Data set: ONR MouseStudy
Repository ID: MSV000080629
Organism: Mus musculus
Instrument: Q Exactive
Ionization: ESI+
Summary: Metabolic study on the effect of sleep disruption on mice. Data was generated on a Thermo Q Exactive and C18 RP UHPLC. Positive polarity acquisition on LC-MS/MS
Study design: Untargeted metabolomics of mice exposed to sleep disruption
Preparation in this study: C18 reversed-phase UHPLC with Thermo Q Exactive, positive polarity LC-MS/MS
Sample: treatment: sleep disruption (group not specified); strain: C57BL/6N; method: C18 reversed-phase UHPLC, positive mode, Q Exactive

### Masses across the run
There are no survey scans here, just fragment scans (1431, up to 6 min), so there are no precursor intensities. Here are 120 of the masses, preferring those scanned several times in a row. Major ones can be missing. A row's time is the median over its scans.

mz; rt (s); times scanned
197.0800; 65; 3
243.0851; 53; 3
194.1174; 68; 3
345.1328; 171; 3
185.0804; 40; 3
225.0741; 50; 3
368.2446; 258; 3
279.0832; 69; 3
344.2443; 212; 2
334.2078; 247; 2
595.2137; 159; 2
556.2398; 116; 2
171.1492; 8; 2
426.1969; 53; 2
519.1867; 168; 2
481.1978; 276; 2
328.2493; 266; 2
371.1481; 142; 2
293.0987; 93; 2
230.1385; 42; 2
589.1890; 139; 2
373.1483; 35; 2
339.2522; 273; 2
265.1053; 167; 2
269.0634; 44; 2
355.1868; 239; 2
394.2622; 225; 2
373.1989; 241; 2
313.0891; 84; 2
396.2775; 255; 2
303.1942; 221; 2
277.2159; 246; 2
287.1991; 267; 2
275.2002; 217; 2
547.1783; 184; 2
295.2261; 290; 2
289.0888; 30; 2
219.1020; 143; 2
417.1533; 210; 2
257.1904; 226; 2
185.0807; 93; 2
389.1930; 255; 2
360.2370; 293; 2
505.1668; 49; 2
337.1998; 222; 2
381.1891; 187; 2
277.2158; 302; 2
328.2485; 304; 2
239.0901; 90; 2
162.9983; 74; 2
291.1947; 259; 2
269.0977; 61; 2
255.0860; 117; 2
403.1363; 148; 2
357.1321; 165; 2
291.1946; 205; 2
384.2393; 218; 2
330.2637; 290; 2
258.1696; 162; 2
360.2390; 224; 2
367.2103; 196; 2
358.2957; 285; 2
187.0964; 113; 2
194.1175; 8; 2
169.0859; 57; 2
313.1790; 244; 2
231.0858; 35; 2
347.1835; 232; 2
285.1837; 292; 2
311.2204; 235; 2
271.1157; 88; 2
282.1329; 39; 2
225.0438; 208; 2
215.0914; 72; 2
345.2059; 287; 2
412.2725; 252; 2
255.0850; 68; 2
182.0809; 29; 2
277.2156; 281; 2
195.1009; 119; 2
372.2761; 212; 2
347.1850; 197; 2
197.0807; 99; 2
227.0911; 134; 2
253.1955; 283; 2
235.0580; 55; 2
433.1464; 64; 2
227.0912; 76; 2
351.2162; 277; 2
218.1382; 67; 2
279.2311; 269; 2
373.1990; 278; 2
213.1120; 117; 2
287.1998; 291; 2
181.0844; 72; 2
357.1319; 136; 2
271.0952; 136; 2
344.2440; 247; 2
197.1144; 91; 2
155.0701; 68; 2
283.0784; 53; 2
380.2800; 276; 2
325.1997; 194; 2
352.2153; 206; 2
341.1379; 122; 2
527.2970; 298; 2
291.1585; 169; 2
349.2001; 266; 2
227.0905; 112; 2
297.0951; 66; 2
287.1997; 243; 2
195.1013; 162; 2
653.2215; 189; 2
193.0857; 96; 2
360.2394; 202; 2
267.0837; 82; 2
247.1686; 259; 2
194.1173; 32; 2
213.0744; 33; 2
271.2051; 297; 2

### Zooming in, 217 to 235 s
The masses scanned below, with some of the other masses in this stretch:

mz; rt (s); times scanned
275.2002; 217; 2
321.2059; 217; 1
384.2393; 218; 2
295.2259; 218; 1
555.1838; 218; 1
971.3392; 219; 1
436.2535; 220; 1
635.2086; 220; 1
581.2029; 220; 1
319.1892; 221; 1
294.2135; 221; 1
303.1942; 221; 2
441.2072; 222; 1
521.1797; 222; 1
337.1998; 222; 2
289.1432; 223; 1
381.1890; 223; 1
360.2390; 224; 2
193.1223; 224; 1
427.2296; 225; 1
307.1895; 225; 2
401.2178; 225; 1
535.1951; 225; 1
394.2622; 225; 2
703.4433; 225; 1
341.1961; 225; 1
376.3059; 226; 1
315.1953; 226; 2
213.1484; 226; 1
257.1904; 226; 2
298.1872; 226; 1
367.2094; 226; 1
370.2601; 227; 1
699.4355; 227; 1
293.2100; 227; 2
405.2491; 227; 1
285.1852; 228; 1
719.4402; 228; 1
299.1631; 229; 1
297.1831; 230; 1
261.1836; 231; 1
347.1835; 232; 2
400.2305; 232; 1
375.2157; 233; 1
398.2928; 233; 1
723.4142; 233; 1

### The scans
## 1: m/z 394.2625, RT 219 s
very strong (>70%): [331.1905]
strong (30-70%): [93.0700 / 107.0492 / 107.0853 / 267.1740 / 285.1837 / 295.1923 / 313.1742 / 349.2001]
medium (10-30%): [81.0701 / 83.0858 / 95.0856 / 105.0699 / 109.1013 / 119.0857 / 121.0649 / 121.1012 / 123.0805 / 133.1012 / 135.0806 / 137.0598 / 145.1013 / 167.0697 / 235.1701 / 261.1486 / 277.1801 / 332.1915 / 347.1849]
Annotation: Small ions: 145.1013 C11H13+, 135.0806 C9H11O+, 133.1012 C10H13+, 123.0805 C8H11O+, 121.1012 C9H13+, 121.0649 C8H9O+, 119.0857 C9H11+, 109.1013 C8H13+, 107.0853 C8H11+, 107.0492 C7H7O+, 105.0699 C8H9+, 95.0856 C7H11+, 93.0700 C7H9+, 83.0858 C6H11+, 81.0701 C6H9+.

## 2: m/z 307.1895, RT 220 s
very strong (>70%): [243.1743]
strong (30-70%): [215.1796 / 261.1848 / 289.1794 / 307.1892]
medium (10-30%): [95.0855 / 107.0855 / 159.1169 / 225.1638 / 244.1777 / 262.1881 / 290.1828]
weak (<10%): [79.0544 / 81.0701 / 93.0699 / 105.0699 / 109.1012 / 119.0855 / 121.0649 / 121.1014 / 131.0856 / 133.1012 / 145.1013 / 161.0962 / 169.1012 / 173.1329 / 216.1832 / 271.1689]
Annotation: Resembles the [M+H]+ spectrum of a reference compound (C=CC1(C)CC(O)C2(CCC3C(C)(C(=O)O)CCCC3(C)C2=O)C1, m/z 335.2217); the precursor differs by -C2H4. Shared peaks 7, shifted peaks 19. Ion C18H27O4+, neutral C18H26O4. The formula is firmer than the structure.
Peak formulas, by exact mass: 79.0544 C6H7+; 81.0701 C6H9+; 93.0699 C7H9+; 95.0855 C7H11+; 105.0699 C8H9+; 107.0855 C8H11+; 109.1012 C8H13+; 119.0855 C9H11+; 121.0649 C8H9O+; 121.1014 C9H13+; 131.0856 C10H11+; 133.1012 C10H13+; 145.1013 C11H13+; 159.1169 C12H15+; 173.1329 C13H17+; 215.1796 C16H23+ (C2H4O4 lost); 225.1638 C17H21+; 243.1743 C17H23O+ (CH2O2 + H2O lost); 261.1848 C17H25O2+ (CH2O2 lost); 271.1689 C18H23O2+ (2 H2O lost); 289.1794 C18H25O3+ (H2O lost); 307.1892 precursor

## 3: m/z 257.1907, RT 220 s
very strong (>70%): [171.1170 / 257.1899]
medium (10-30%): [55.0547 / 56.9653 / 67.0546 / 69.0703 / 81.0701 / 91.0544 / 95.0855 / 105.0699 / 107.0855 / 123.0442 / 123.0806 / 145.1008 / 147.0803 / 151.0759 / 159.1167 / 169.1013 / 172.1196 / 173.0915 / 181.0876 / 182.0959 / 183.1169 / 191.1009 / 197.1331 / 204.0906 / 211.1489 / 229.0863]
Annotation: Ion formula probably C18H25O+. (p = 0.59).
Peak formulas, by exact mass: 55.0547 C4H7+; 67.0546 C5H7+; 69.0703 C5H9+; 81.0701 C6H9+; 91.0544 C7H7+; 95.0855 C7H11+; 105.0699 C8H9+; 107.0855 C8H11+; 123.0806 C8H11O+; 145.1008 C11H13+; 147.0803 C10H11O+; 159.1167 C12H15+ (C6H10O lost); 169.1013 C13H13+ (C5H12O lost); 171.1170 C13H15+ (C5H10O lost); 183.1169 C14H15+ (C4H10O lost); 197.1331 C15H17+ (C3H8O lost); 211.1489 C16H19+ (C2H6O lost); 257.1899 precursor

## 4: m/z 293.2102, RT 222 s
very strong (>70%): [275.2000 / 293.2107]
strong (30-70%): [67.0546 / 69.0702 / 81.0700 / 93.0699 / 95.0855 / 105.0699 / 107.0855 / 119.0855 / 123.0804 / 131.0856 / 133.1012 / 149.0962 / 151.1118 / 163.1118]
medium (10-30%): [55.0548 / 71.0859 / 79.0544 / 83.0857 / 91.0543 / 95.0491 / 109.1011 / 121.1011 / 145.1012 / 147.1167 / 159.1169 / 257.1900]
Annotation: Ion formula C18H29O3+; adduct and structure open. (p = 1.00). Class: Fatty Acyls.
Peak formulas, by exact mass: 55.0548 C4H7+; 67.0546 C5H7+; 69.0702 C5H9+; 71.0859 C5H11+; 79.0544 C6H7+; 81.0700 C6H9+; 83.0857 C6H11+; 91.0543 C7H7+; 93.0699 C7H9+; 95.0491 C6H7O+; 95.0855 C7H11+; 105.0699 C8H9+; 107.0855 C8H11+; 109.1011 C8H13+; 119.0855 C9H11+; 121.1011 C9H13+; 123.0804 C8H11O+; 131.0856 C10H11+; 133.1012 C10H13+; 145.1012 C11H13+; 147.1167 C11H15+; 149.0962 C10H13O+; 151.1118 C10H15O+; 159.1169 C12H15+; 163.1118 C11H15O+; 257.1900 C18H25O+ (2 H2O lost); 275.2000 C18H27O2+ (H2O lost); 293.2107 precursor

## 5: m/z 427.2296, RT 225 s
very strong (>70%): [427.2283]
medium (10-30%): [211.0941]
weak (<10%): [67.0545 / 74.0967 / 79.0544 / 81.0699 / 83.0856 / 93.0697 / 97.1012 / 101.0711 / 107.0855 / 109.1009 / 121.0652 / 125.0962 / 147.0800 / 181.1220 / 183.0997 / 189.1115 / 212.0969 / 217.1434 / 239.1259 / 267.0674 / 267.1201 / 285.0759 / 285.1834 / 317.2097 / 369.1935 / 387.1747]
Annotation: Ion formula probably C20H36NaO8+.
Peak formulas, by exact mass: 67.0545 C5H7+; 79.0544 C6H7+; 81.0699 C6H9+; 83.0856 C6H11+; 93.0697 C7H9+; 97.1012 C7H13+; 107.0855 C8H11+; 109.1009 C8H13+; 121.0652 C8H9O+; 125.0962 C8H13O+; 147.0800 C10H11O+; 181.1220 C11H17O2+; 183.0997 C8H16NaO3+; 189.1115 C9H17O4+; 211.0941 C9H16NaO4+; 217.1434 C11H21O4+; 239.1259 C11H20NaO4+; 267.1201 C12H20NaO5+; 317.2097 C18H30NaO3+; 427.2283 precursor

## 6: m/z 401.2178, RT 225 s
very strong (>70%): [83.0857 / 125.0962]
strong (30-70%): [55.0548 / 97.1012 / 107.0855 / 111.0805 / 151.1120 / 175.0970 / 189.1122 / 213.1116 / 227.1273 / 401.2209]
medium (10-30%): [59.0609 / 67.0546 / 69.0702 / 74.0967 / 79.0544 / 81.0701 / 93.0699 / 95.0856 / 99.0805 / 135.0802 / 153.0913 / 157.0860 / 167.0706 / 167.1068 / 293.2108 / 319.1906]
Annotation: Ion formula probably C20H33O8+. (p = 0.70).
Peak formulas, by exact mass: 55.0548 C4H7+; 67.0546 C5H7+; 69.0702 C5H9+; 79.0544 C6H7+; 81.0701 C6H9+; 83.0857 C6H11+; 93.0699 C7H9+; 95.0856 C7H11+; 97.1012 C7H13+; 99.0805 C6H11O+; 107.0855 C8H11+; 111.0805 C7H11O+; 125.0962 C8H13O+; 135.0802 C9H11O+; 151.1120 C10H15O+; 153.0913 C9H13O2+; 157.0860 C8H13O3+; 167.0706 C9H11O3+; 167.1068 C10H15O2+; 175.0970 C8H15O4+; 189.1122 C9H17O4+; 213.1116 C11H17O4+; 227.1273 C12H19O4+; 293.2108 C18H29O3+; 319.1906 C19H27O4+; 401.2209 precursor

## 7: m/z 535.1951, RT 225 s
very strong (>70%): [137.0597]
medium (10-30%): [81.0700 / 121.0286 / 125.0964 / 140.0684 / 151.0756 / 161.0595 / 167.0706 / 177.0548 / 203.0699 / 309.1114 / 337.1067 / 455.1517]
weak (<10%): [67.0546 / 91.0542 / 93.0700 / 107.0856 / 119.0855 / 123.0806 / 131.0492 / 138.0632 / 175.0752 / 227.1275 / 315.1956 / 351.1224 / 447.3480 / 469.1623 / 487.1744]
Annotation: C30H31O9+; most likely C30H30O9 as [M+H]+. No structure assigned. (p = 0.74).
Peak formulas, by exact mass: 67.0546 C5H7+; 81.0700 C6H9+; 91.0542 C7H7+; 93.0700 C7H9+; 107.0856 C8H11+; 119.0855 C9H11+; 121.0286 C7H5O2+; 123.0806 C8H11O+; 125.0964 C8H13O+; 131.0492 C9H7O+; 137.0597 C8H9O2+; 151.0756 C9H11O2+; 161.0595 C10H9O2+; 167.0706 C9H11O3+; 175.0752 C11H11O2+; 177.0548 C10H9O3+; 203.0699 C12H11O3+; 227.1275 C12H19O4+; 309.1114 C19H17O4+; 337.1067 C20H17O5+; 351.1224 C21H19O5+; 469.1623 C29H25O6+; 487.1744 C29H27O7+ (CH4O2 lost)
Candidates for C30H30O9 [M+H]+, with the chance of each: COC(=O)C=Cc1ccc(OC(CO)C(Oc2ccc(C=CC(=O)OC)cc2)c2ccc(O)c(OC)c2)cc1 (15%); other (85%)

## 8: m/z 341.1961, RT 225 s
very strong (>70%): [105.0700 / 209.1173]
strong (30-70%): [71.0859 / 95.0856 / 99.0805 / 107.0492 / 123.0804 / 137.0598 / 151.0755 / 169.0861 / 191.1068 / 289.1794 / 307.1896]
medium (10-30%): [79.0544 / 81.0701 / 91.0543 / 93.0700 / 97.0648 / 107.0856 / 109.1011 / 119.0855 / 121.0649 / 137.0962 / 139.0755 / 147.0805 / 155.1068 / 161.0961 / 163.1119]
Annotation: C18H29O6+; most likely C18H28O6 as [M+H]+. No structure assigned. (p = 0.77).
Peak formulas, by exact mass: 71.0859 C5H11+; 79.0544 C6H7+; 81.0701 C6H9+; 91.0543 C7H7+; 93.0700 C7H9+; 95.0856 C7H11+; 97.0648 C6H9O+; 99.0805 C6H11O+; 105.0700 C8H9+; 107.0492 C7H7O+; 107.0856 C8H11+; 109.1011 C8H13+; 119.0855 C9H11+; 121.0649 C8H9O+; 123.0804 C8H11O+; 137.0598 C8H9O2+; 137.0962 C9H13O+; 139.0755 C8H11O2+; 147.0805 C10H11O+; 151.0755 C9H11O2+; 155.1068 C9H15O2+; 161.0961 C11H13O+; 163.1119 C11H15O+; 169.0861 C9H13O3+; 191.1068 C12H15O2+; 209.1173 C12H17O3+

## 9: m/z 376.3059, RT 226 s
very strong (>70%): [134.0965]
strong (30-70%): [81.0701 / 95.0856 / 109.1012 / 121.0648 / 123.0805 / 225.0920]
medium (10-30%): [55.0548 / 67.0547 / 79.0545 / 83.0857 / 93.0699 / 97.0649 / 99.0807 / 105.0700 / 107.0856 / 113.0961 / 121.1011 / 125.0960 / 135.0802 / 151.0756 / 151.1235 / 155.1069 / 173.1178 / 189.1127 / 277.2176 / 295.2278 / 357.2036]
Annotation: Ion formula probably C20H42NO5+. A better scan would help confirm this. (p = 0.68).
Peak formulas, by exact mass: 55.0548 C4H7+; 67.0547 C5H7+; 79.0545 C6H7+; 81.0701 C6H9+; 83.0857 C6H11+; 93.0699 C7H9+; 95.0856 C7H11+; 97.0649 C6H9O+; 99.0807 C6H11O+; 105.0700 C8H9+; 107.0856 C8H11+; 109.1012 C8H13+; 113.0961 C7H13O+; 121.0648 C8H9O+; 121.1011 C9H13+; 123.0805 C8H11O+; 125.0960 C8H13O+; 135.0802 C9H11O+; 151.0756 C9H11O2+; 155.1069 C9H15O2+; 173.1178 C9H17O3+; 189.1127 C9H17O4+; 277.2176 C18H29O2+; 295.2278 C18H31O3+

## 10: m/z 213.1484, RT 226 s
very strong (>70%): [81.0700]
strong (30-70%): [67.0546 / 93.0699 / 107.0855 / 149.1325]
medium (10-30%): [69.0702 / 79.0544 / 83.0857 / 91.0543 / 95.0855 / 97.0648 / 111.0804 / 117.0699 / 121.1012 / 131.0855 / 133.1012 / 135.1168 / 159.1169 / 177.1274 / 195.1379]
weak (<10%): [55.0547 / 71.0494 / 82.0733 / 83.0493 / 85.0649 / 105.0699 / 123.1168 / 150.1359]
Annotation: Ion formula C12H21O3+; adduct and structure open. (p = 1.00).
Peak formulas, by exact mass: 55.0547 C4H7+; 67.0546 C5H7+; 69.0702 C5H9+; 71.0494 C4H7O+; 79.0544 C6H7+; 81.0700 C6H9+; 83.0493 C5H7O+; 83.0857 C6H11+; 85.0649 C5H9O+; 91.0543 C7H7+; 93.0699 C7H9+; 95.0855 C7H11+; 97.0648 C6H9O+; 105.0699 C8H9+; 107.0855 C8H11+; 111.0804 C7H11O+; 117.0699 C9H9+; 121.1012 C9H13+ (C3H8O3 lost); 123.1168 C9H15+ (C3H6O3 lost); 131.0855 C10H11+; 133.1012 C10H13+; 135.1168 C10H15+ (C2H6O3 lost); 149.1325 C11H17+ (CH2O2 + H2O lost); 159.1169 C12H15+ (3 H2O lost); 177.1274 C12H17O+ (2 H2O lost); 195.1379 C12H19O2+ (H2O lost)

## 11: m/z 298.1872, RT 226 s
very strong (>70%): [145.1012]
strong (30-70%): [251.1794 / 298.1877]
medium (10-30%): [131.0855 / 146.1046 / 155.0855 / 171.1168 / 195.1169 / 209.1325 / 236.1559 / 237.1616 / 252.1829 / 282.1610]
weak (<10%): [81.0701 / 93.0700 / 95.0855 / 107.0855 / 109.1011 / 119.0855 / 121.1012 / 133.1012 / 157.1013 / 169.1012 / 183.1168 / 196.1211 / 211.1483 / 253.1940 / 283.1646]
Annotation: Ion formula probably C20H25O2+. The selected precursor is its M+1 isotope peak. (p = 0.61)

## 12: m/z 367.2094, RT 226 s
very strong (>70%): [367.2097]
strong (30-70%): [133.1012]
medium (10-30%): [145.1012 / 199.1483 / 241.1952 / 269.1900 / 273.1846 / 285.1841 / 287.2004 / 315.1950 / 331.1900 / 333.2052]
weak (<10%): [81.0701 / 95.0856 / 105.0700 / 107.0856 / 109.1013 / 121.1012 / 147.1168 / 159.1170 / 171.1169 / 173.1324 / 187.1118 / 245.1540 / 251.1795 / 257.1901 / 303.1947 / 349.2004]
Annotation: Ion formula C20H31O6+; adduct and structure open. A better scan would help confirm this. (p = 0.94).
Peak formulas, by exact mass: 81.0701 C6H9+; 95.0856 C7H11+; 105.0700 C8H9+; 107.0856 C8H11+; 109.1013 C8H13+; 121.1012 C9H13+; 133.1012 C10H13+; 145.1012 C11H13+; 147.1168 C11H15+; 159.1170 C12H15+; 171.1169 C13H15+; 173.1324 C13H17+; 187.1118 C13H15O+; 199.1483 C15H19+; 241.1952 C18H25+; 245.1540 C16H21O2+; 251.1795 C19H23+; 257.1901 C18H25O+; 269.1900 C19H25O+; 273.1846 C18H25O2+ (C2H6O4 lost); 285.1841 C19H25O2+; 287.2004 C19H27O2+ (CH4O4 lost); 303.1947 C19H27O3+ (CH2O2 + H2O lost); 331.1900 C20H27O4+ (2 H2O lost); 349.2004 C20H29O5+ (H2O lost); 367.2097 precursor

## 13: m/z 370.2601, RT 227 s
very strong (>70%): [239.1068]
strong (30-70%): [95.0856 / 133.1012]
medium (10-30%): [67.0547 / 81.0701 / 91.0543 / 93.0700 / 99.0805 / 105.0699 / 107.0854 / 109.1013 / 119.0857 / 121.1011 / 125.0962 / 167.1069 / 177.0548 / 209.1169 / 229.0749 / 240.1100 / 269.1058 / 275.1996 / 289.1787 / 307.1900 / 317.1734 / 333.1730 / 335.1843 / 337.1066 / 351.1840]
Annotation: Ion formula probably C20H36NO5+. A better scan would help confirm this. (p = 0.88).
Peak formulas, by exact mass: 67.0547 C5H7+; 81.0701 C6H9+; 91.0543 C7H7+; 93.0700 C7H9+; 95.0856 C7H11+; 99.0805 C6H11O+; 105.0699 C8H9+; 107.0854 C8H11+; 109.1013 C8H13+; 119.0857 C9H11+; 121.1011 C9H13+; 125.0962 C8H13O+; 133.1012 C10H13+; 167.1069 C10H15O2+; 177.0548 C10H9O3+; 209.1169 C12H17O3+; 275.1996 C18H27O2+; 289.1787 C18H25O3+; 307.1900 C18H27O4+

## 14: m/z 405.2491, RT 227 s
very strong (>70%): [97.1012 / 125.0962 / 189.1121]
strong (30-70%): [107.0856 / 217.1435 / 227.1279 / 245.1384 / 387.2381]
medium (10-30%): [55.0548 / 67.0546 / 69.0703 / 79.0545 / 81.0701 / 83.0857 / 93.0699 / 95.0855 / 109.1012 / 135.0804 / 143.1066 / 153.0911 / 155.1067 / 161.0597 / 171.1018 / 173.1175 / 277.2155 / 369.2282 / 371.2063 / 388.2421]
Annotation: Ion formula probably C20H37O8+.
Peak formulas, by exact mass: 55.0548 C4H7+; 67.0546 C5H7+; 69.0703 C5H9+; 79.0545 C6H7+; 81.0701 C6H9+; 83.0857 C6H11+; 93.0699 C7H9+; 95.0855 C7H11+; 97.1012 C7H13+; 107.0856 C8H11+; 109.1012 C8H13+; 125.0962 C8H13O+; 135.0804 C9H11O+; 143.1066 C8H15O2+; 153.0911 C9H13O2+; 155.1067 C9H15O2+; 161.0597 C10H9O2+; 171.1018 C9H15O3+; 173.1175 C9H17O3+; 189.1121 C9H17O4+; 217.1435 C11H21O4+; 227.1279 C12H19O4+; 245.1384 C12H21O5+; 277.2155 C18H29O2+; 369.2282 C20H33O6+ (2 H2O lost); 371.2063 C19H31O7+; 387.2381 C20H35O7+ (H2O lost)

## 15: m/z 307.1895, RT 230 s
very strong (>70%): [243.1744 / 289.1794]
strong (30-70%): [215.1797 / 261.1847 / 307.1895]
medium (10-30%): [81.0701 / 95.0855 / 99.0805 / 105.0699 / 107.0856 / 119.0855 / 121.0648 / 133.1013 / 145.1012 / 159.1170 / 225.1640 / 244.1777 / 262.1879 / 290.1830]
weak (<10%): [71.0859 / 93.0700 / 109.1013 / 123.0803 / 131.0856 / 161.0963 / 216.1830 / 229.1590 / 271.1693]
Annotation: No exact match. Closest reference: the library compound, C=CC1(C)CC(O)C2(CCC3C(C)(C(=O)O)CCCC3(C)C2=O)C1 ([M+H]+ 335.2217), shifted by -28.0313 (-C2H4). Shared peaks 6, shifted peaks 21. That gives C18H26O4 ([M+H]+). Treat the relationship as a lead only.
Peak formulas, by exact mass: 81.0701 C6H9+; 93.0700 C7H9+; 95.0855 C7H11+; 105.0699 C8H9+; 107.0856 C8H11+; 109.1013 C8H13+; 119.0855 C9H11+; 121.0648 C8H9O+; 123.0803 C8H11O+; 131.0856 C10H11+; 133.1013 C10H13+; 145.1012 C11H13+; 159.1170 C12H15+; 215.1797 C16H23+ (C2H4O4 lost); 225.1640 C17H21+; 243.1744 C17H23O+ (CH2O2 + H2O lost); 261.1847 C17H25O2+ (CH2O2 lost); 271.1693 C18H23O2+ (2 H2O lost); 289.1794 C18H25O3+ (H2O lost); 307.1895 precursor

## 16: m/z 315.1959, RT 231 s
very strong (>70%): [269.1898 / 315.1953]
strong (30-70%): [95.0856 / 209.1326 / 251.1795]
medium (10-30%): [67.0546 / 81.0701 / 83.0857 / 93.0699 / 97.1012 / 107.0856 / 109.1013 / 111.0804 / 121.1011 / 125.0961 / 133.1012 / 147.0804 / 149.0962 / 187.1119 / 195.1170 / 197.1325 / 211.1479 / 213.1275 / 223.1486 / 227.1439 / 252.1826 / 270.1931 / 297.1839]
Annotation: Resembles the [M+H-H2O]+ spectrum of 7-hydroxy-1,4a-dimethyl-9-oxo-7-propan-2-yl-2,3,4,4b,5,6,10,10a-octahydrophenanthrene-1-carboxylic acid (CC(C)C1(O)C=C2C(=O)CC3C(C)(C(=O)O)CCCC3(C)C2CC1, m/z 317.2111); the precursor differs by -H2. (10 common, 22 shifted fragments) Ion formula C20H27O3+. The formula is firmer than the structure.
Peak formulas, by exact mass: 81.0701 C6H9+; 93.0699 C7H9+; 95.0856 C7H11+; 107.0856 C8H11+; 109.1013 C8H13+; 121.1011 C9H13+; 125.0961 C8H13O+; 133.1012 C10H13+; 147.0804 C10H11O+; 149.0962 C10H13O+; 187.1119 C13H15O+; 195.1170 C15H15+; 197.1325 C15H17+; 209.1326 C16H17+; 211.1479 C16H19+; 213.1275 C15H17O+; 223.1486 C17H19+ (C3H8O3 lost); 227.1439 C16H19O+ (C4H8O2 lost); 251.1795 C19H23+ (CH2O2 + H2O lost); 269.1898 C19H25O+ (CH2O2 lost); 297.1839 C20H25O2+ (H2O lost); 315.1953 precursor

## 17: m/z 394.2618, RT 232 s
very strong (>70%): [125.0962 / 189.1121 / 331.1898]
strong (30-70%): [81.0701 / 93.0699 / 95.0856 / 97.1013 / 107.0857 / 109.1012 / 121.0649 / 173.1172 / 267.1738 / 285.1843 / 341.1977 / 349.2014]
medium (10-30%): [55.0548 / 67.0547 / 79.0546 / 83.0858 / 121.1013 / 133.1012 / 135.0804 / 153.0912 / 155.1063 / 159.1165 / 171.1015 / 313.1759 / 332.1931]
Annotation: Small ions: 159.1165 C12H15+, 133.1012 C10H13+, 125.0962 C8H13O+, 121.1013 C9H13+, 121.0649 C8H9O+, 109.1012 C8H13+, 107.0857 C8H11+, 97.1013 C7H13+, 95.0856 C7H11+, 93.0699 C7H9+, 83.0858 C6H11+, 81.0701 C6H9+, 79.0546 C6H7+, 67.0547 C5H7+, 55.0548 C4H7+.

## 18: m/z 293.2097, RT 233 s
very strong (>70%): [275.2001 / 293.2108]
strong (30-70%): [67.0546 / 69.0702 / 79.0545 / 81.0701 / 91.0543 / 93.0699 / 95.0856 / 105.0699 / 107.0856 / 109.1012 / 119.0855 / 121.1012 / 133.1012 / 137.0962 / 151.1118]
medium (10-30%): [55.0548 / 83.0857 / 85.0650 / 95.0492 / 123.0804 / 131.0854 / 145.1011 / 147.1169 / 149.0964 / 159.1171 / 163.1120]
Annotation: Ion formula C18H29O3+; adduct and structure open. (p = 0.98).
Peak formulas, by exact mass: 55.0548 C4H7+; 67.0546 C5H7+; 69.0702 C5H9+; 79.0545 C6H7+; 81.0701 C6H9+; 83.0857 C6H11+; 85.0650 C5H9O+; 91.0543 C7H7+; 93.0699 C7H9+; 95.0492 C6H7O+; 95.0856 C7H11+; 105.0699 C8H9+; 107.0856 C8H11+; 109.1012 C8H13+; 119.0855 C9H11+; 121.1012 C9H13+; 123.0804 C8H11O+; 131.0854 C10H11+; 133.1012 C10H13+; 137.0962 C9H13O+; 145.1011 C11H13+; 147.1169 C11H15+; 149.0964 C10H13O+; 151.1118 C10H15O+; 159.1171 C12H15+; 163.1120 C11H15O+; 275.2001 C18H27O2+ (H2O lost); 293.2108 precursor

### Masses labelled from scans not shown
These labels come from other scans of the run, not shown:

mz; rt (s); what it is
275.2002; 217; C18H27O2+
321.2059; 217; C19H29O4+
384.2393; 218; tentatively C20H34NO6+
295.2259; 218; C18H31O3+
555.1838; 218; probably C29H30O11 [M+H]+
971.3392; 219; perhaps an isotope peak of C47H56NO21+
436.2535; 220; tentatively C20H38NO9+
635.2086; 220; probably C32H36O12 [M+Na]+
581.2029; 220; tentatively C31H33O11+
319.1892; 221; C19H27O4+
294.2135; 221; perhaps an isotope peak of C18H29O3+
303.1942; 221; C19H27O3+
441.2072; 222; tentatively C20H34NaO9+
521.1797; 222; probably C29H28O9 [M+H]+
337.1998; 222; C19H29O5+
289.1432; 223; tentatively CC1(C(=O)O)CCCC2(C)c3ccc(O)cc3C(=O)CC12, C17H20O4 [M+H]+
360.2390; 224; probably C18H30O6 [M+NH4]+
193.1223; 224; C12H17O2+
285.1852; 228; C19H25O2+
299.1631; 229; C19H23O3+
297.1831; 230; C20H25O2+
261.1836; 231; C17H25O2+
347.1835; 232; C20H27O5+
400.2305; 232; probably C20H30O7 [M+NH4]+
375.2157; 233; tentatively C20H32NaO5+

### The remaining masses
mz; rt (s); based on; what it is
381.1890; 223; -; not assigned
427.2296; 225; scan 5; tentatively C20H36NaO8+
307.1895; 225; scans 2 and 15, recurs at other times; probably C18H26O4 [M+H]+ (perhaps background, or a peak's tail)
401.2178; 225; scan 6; tentatively C20H33O8+
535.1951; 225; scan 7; probably C30H30O9 [M+H]+
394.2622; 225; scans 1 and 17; not assigned
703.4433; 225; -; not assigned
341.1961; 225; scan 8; probably C18H28O6 [M+H]+
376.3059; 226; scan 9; tentatively C20H42NO5+
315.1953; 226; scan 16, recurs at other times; C20H27O3+ (perhaps background, or a peak's tail)
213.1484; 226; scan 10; C12H21O3+
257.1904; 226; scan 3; tentatively C18H25O+
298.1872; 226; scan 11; perhaps an isotope peak of C20H25O2+
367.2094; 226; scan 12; probably C20H31O6+
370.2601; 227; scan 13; tentatively C20H36NO5+
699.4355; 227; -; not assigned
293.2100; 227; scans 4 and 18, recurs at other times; C18H29O3+ (perhaps background, or a peak's tail)
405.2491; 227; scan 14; tentatively C20H37O8+
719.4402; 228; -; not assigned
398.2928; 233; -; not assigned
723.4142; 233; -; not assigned